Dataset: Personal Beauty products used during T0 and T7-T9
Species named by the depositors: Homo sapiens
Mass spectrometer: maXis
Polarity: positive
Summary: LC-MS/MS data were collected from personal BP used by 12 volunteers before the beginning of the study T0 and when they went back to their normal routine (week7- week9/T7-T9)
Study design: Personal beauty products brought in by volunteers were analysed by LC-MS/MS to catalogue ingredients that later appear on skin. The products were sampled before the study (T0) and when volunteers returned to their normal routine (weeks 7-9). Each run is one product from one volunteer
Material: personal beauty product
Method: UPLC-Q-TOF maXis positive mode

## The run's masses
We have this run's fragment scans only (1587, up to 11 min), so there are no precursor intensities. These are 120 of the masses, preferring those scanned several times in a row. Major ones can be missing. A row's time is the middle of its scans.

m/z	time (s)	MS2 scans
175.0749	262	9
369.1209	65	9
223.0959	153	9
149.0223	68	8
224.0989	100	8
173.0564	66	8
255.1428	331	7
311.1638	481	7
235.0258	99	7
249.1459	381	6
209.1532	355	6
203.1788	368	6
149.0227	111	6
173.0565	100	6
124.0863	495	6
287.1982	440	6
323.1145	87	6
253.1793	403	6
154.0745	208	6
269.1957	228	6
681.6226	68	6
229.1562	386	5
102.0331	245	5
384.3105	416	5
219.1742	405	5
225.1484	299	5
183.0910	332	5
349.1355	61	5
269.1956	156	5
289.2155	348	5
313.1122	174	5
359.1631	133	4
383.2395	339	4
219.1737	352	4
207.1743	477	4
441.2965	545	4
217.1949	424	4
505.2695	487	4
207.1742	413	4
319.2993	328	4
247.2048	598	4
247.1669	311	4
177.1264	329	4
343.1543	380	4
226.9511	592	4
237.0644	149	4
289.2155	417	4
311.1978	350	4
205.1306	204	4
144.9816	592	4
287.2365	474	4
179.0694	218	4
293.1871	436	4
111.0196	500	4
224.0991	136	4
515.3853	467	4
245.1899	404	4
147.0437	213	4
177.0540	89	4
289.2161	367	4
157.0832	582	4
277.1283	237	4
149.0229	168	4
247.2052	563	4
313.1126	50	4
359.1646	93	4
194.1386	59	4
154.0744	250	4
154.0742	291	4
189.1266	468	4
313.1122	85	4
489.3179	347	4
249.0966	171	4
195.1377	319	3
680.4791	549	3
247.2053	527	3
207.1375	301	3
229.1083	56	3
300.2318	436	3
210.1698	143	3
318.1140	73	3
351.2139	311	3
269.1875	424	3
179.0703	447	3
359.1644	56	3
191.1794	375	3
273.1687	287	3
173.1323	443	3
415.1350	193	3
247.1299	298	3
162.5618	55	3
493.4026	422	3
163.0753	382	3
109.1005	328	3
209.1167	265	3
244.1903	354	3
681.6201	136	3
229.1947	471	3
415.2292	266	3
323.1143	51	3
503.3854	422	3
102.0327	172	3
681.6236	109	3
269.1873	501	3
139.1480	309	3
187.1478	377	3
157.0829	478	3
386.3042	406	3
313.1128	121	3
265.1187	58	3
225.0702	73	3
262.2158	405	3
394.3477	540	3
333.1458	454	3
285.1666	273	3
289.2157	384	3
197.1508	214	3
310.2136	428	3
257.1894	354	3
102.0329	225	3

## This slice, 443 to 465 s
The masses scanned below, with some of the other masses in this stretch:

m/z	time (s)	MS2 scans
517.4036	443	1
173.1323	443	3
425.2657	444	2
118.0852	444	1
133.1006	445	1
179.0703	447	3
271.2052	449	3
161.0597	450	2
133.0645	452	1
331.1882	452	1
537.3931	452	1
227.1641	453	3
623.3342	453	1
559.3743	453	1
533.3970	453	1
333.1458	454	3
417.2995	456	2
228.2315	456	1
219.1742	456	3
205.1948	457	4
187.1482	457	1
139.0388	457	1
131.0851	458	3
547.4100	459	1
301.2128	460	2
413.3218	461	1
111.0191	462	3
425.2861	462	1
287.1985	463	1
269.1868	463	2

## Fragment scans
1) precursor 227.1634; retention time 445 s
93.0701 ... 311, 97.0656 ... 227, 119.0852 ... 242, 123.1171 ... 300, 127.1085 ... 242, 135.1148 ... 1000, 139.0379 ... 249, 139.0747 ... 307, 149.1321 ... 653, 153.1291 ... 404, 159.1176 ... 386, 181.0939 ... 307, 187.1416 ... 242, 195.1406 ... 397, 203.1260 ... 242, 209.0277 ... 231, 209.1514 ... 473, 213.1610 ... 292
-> Fragments: 159.1176 C12H15+, 149.1321 C11H17+, 93.0701 C7H9+. Best ion formula, uncertain: C13H23O3+. Much of the strong signal is not assigned to this ion.

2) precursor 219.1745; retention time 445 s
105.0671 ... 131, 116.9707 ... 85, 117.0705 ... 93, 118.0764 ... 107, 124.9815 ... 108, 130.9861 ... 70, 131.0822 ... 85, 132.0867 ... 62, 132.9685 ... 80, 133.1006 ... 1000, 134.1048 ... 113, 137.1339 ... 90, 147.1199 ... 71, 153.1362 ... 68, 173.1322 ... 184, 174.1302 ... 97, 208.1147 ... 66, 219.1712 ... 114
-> Peaks explained: 173.1322 C13H17+, 133.1006 C10H13+, 117.0705 C9H9+. Best ion formula, uncertain: C15H23O+. Estimated probability 0.86.

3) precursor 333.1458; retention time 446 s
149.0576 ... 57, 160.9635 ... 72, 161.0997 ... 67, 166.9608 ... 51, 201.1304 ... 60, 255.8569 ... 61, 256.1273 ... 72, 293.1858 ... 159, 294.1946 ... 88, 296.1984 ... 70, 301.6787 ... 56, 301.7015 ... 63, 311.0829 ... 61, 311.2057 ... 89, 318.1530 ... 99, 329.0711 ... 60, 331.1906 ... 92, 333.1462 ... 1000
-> Composition C20H22NaO3+; not identified further. Another ion of the same compound would help confirm this.

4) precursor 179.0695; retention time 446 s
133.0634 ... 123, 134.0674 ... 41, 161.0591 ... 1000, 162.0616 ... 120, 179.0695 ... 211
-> The precursor loses H2O (water) to 161.0591, CH2O2 (formic acid (or H2O + CO)) to 133.0634. 4-Methoxycinnamic acid, C10H10O3, [M+H]+, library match (level 2). SMILES COc1ccc(C=CC(=O)O)cc1 The isomer 3-Methoxycinnamic acid (COc1cccc(C=CC(=O)O)c1) fits about as well.

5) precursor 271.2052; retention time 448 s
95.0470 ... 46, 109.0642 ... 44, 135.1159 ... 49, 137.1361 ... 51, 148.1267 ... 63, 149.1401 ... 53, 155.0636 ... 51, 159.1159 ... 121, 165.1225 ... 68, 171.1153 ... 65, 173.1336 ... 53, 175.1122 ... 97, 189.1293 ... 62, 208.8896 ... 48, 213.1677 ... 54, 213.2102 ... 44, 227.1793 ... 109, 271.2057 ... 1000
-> Best ion formula, uncertain: C19H27O+.

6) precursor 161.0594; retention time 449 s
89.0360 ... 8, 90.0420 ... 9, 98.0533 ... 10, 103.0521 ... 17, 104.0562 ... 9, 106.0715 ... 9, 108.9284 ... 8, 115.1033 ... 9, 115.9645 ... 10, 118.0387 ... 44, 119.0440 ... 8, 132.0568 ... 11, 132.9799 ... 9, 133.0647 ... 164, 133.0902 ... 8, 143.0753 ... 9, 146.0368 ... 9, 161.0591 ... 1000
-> Comes out with scan 4, and the two masses fit one molecule, C10H10O3, as [M+H]+ there and [M+H-H2O]+ here. That would make the ion C10H9O2+.

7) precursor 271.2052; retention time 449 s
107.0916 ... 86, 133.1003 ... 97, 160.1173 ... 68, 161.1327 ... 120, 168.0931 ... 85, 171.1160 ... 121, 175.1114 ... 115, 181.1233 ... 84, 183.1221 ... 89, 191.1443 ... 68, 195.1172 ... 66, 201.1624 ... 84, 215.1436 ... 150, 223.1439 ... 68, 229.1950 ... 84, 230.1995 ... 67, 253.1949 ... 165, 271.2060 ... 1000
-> Best ion formula, uncertain: C19H27O+.

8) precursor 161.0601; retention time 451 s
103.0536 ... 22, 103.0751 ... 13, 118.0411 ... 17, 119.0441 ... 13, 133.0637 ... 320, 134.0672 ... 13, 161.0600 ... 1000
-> Appears at about the same time as scan 4, and together they fit one molecule, C10H10O3, as [M+H]+ there and [M+H-H2O]+ here. So this ion is probably C10H9O2+.

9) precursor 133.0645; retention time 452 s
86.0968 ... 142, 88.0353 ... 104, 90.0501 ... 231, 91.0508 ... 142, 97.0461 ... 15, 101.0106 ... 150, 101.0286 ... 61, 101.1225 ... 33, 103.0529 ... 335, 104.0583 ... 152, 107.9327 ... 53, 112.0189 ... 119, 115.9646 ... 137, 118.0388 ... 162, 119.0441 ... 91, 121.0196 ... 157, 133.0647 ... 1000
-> Precursor loses CH2O to 103.0529. Small ions: 86.0968 C5H12N+. Possible markers: 86.0968 (leucine or isoleucine immonium).

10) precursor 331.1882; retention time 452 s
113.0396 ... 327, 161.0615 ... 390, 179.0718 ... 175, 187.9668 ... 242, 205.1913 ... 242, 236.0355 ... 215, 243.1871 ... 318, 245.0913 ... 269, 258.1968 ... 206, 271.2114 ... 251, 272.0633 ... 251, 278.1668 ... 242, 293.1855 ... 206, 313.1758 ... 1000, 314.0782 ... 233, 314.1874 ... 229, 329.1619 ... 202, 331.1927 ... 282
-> Best ion formula, uncertain: C18H28NaO4+.

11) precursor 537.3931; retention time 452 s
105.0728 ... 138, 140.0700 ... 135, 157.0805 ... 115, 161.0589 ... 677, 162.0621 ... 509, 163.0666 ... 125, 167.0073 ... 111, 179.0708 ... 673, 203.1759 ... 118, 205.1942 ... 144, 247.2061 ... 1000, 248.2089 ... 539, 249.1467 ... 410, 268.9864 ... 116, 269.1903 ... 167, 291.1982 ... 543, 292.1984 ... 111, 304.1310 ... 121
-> Candidate ion formulas, none certain: C27H57N2O6S+ 0.13.

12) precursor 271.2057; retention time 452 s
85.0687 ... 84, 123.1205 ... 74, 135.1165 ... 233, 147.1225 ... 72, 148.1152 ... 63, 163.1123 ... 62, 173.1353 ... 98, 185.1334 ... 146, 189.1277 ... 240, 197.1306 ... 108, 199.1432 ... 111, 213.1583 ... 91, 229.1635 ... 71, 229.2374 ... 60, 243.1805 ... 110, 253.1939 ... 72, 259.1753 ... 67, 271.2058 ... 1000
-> Best ion formula, uncertain: C19H27O+.

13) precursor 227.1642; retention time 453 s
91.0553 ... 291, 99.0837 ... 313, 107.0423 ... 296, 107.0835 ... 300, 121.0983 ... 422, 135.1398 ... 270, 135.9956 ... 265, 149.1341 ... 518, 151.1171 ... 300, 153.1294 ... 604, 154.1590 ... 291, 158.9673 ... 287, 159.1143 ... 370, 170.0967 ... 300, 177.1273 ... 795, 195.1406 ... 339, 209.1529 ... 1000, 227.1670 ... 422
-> Composition C13H23O3+; not identified further. Much of the strong signal is not assigned to this ion.

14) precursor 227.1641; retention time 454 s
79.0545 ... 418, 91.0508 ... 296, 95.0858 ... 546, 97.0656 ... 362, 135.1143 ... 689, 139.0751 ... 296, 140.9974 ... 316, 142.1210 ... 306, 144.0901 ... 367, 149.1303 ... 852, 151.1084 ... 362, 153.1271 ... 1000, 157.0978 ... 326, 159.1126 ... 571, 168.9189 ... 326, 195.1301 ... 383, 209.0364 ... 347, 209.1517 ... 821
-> Composition C13H23O3+; not identified further. Much of the strong signal is not assigned to this ion.

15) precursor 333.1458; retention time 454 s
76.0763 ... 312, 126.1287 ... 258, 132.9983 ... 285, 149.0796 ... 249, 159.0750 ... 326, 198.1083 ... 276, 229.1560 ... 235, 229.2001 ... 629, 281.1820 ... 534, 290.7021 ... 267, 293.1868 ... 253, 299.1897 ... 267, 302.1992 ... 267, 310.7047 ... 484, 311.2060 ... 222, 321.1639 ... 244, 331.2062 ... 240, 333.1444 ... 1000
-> Best ion formula, uncertain: C20H22NaO3+. Another ion of the same compound would help confirm this. Much of the strong signal is not assigned to this ion.

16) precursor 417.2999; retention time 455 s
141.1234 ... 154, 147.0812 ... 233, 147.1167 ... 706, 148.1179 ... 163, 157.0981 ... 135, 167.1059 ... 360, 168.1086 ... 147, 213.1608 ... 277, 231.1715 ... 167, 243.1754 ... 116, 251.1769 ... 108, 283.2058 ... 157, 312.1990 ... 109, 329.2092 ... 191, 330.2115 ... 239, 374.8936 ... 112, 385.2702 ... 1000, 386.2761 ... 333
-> Best ion formula, uncertain: C26H41O4+. Estimated probability 0.66.

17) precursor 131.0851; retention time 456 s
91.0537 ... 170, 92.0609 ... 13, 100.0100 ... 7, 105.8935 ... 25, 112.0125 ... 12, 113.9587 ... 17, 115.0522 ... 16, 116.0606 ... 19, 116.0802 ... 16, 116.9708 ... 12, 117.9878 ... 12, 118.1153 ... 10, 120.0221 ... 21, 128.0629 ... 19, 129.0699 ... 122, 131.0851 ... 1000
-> Best ion formula, uncertain: C10H11+. This scan alone may not settle the call. Estimated probability 0.70.

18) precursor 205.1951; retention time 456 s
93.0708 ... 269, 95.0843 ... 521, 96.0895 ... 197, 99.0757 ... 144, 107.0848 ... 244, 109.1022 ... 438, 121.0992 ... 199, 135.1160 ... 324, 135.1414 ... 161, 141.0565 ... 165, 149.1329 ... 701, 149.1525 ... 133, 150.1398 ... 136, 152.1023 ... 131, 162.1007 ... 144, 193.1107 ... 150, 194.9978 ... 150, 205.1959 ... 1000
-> Fragments: 149.1329 C11H17+, 109.1022 C8H13+, 95.0843 C7H11+. Composition C15H25+; not identified further.

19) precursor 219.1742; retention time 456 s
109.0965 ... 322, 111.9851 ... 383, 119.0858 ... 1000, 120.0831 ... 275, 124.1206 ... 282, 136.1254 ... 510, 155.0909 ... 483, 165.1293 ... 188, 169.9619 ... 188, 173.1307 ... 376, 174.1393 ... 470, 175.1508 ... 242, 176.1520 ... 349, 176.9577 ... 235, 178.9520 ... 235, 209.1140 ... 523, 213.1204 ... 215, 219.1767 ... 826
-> Precursor loses C2H6O to 173.1307. Small ions: 119.0858 C9H11+.

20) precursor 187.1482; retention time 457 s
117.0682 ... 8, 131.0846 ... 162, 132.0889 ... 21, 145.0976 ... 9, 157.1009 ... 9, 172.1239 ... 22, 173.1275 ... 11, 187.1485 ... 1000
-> Composition C14H19+; not identified further. Estimated probability 0.97.

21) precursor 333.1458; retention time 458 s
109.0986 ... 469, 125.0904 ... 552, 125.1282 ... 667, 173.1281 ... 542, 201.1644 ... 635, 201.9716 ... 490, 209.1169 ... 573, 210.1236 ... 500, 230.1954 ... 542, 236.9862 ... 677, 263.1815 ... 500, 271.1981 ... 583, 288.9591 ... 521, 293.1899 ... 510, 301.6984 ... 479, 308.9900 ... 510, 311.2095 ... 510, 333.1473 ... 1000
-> Composition C20H22NaO3+; not identified further. Another ion of the same compound would help confirm this. Much of the strong signal is not assigned to this ion.

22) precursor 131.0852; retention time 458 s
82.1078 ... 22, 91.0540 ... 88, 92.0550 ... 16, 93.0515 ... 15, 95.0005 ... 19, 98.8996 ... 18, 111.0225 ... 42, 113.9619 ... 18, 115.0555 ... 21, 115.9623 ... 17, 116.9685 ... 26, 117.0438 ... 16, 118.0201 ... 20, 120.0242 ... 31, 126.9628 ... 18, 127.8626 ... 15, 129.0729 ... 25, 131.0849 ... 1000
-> Peaks explained: 115.0555 C9H7+, 91.0540 C7H7+. Best ion formula, uncertain: C10H11+.

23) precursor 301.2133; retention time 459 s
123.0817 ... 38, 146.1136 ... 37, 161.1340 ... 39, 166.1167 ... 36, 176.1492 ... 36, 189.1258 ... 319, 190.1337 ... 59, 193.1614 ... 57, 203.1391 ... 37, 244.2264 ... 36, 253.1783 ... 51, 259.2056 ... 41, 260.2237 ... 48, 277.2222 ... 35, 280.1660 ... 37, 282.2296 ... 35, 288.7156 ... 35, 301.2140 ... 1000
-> Candidate ion formulas, none certain: C15H29N2O4+ 0.42. Small ions: 123.0817 C8H11O+.

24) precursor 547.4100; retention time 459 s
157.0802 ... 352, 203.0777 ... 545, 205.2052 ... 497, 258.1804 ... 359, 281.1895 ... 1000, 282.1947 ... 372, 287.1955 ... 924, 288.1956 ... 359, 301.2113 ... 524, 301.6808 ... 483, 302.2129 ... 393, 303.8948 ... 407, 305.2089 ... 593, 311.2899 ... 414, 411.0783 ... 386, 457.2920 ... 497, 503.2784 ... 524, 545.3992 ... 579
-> Candidate ion formulas, none certain: C32H55N2O5+ 0.10.

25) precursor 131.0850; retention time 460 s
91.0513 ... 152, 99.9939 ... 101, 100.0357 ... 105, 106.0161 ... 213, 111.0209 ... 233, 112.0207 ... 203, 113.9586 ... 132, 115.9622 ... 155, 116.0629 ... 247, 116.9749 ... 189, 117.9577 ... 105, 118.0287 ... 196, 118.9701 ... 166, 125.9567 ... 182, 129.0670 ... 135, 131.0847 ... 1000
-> Best ion formula, uncertain: C10H11+. This scan alone may not settle the call. Much of the strong signal is not assigned to this ion.

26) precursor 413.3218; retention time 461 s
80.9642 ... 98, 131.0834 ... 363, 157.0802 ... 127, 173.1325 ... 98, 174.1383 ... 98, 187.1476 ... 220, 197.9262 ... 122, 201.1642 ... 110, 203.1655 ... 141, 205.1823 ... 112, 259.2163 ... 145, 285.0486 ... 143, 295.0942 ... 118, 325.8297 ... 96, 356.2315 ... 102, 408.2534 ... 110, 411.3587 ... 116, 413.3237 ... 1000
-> Best ion formula, uncertain: C22H46NaO5+. Another ion of the same compound would help confirm this.

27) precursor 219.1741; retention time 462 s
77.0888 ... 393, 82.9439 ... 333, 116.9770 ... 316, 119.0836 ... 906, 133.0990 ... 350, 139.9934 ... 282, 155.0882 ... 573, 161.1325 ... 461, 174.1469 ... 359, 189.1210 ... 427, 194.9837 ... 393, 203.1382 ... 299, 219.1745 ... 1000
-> Best ion formula, uncertain: C15H23O+. The call may need more than this one scan. Much of the strong signal is not assigned to this ion.

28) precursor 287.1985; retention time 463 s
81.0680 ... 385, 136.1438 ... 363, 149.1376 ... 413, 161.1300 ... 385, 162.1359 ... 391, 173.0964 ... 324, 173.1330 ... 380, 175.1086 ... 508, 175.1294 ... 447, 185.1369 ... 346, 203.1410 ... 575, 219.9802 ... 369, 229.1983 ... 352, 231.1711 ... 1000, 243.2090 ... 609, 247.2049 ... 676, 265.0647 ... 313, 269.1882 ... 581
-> Candidate ion formulas, none certain: C17H28NaO2+ 0.09. Precursor loses H2O to 269.1882, CO2 to 243.2090.

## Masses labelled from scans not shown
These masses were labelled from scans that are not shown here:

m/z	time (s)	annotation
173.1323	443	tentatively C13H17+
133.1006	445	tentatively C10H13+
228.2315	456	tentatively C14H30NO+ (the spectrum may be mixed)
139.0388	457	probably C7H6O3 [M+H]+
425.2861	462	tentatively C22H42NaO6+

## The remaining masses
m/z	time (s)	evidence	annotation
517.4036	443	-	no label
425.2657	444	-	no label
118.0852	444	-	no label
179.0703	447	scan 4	putatively 4-Methoxycinnamic acid or an isomer, C10H10O3 [M+H]+
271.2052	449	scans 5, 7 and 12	tentatively C19H27O+
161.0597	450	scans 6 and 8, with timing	probably [M+H-H2O]+ of the molecule that gives 179.0703 (putatively 4-Methoxycinnamic acid or an isomer)
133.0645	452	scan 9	no label
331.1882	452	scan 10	tentatively C18H28NaO4+
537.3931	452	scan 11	no label
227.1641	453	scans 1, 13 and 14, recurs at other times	tentatively C13H23O3+ (the spectrum may be mixed) (perhaps background, or a peak's tail)
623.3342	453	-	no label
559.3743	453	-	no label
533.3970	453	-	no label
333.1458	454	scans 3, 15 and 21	probably C20H22NaO3+
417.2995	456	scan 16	tentatively C26H41O4+
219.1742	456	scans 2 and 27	tentatively C15H23O+
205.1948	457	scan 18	probably C15H25+
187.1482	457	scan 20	C14H19+
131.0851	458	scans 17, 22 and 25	tentatively C10H11+
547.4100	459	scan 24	no label
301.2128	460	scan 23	no label
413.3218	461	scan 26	tentatively C22H46NaO5+
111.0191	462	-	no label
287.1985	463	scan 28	no label
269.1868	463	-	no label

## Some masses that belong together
- At 447 s, 2 masses probably come from one molecule, putatively 4-Methoxycinnamic acid or an isomer (C10H10O3): 179.0703 [M+H]+ and 161.0597 [M+H-H2O]+.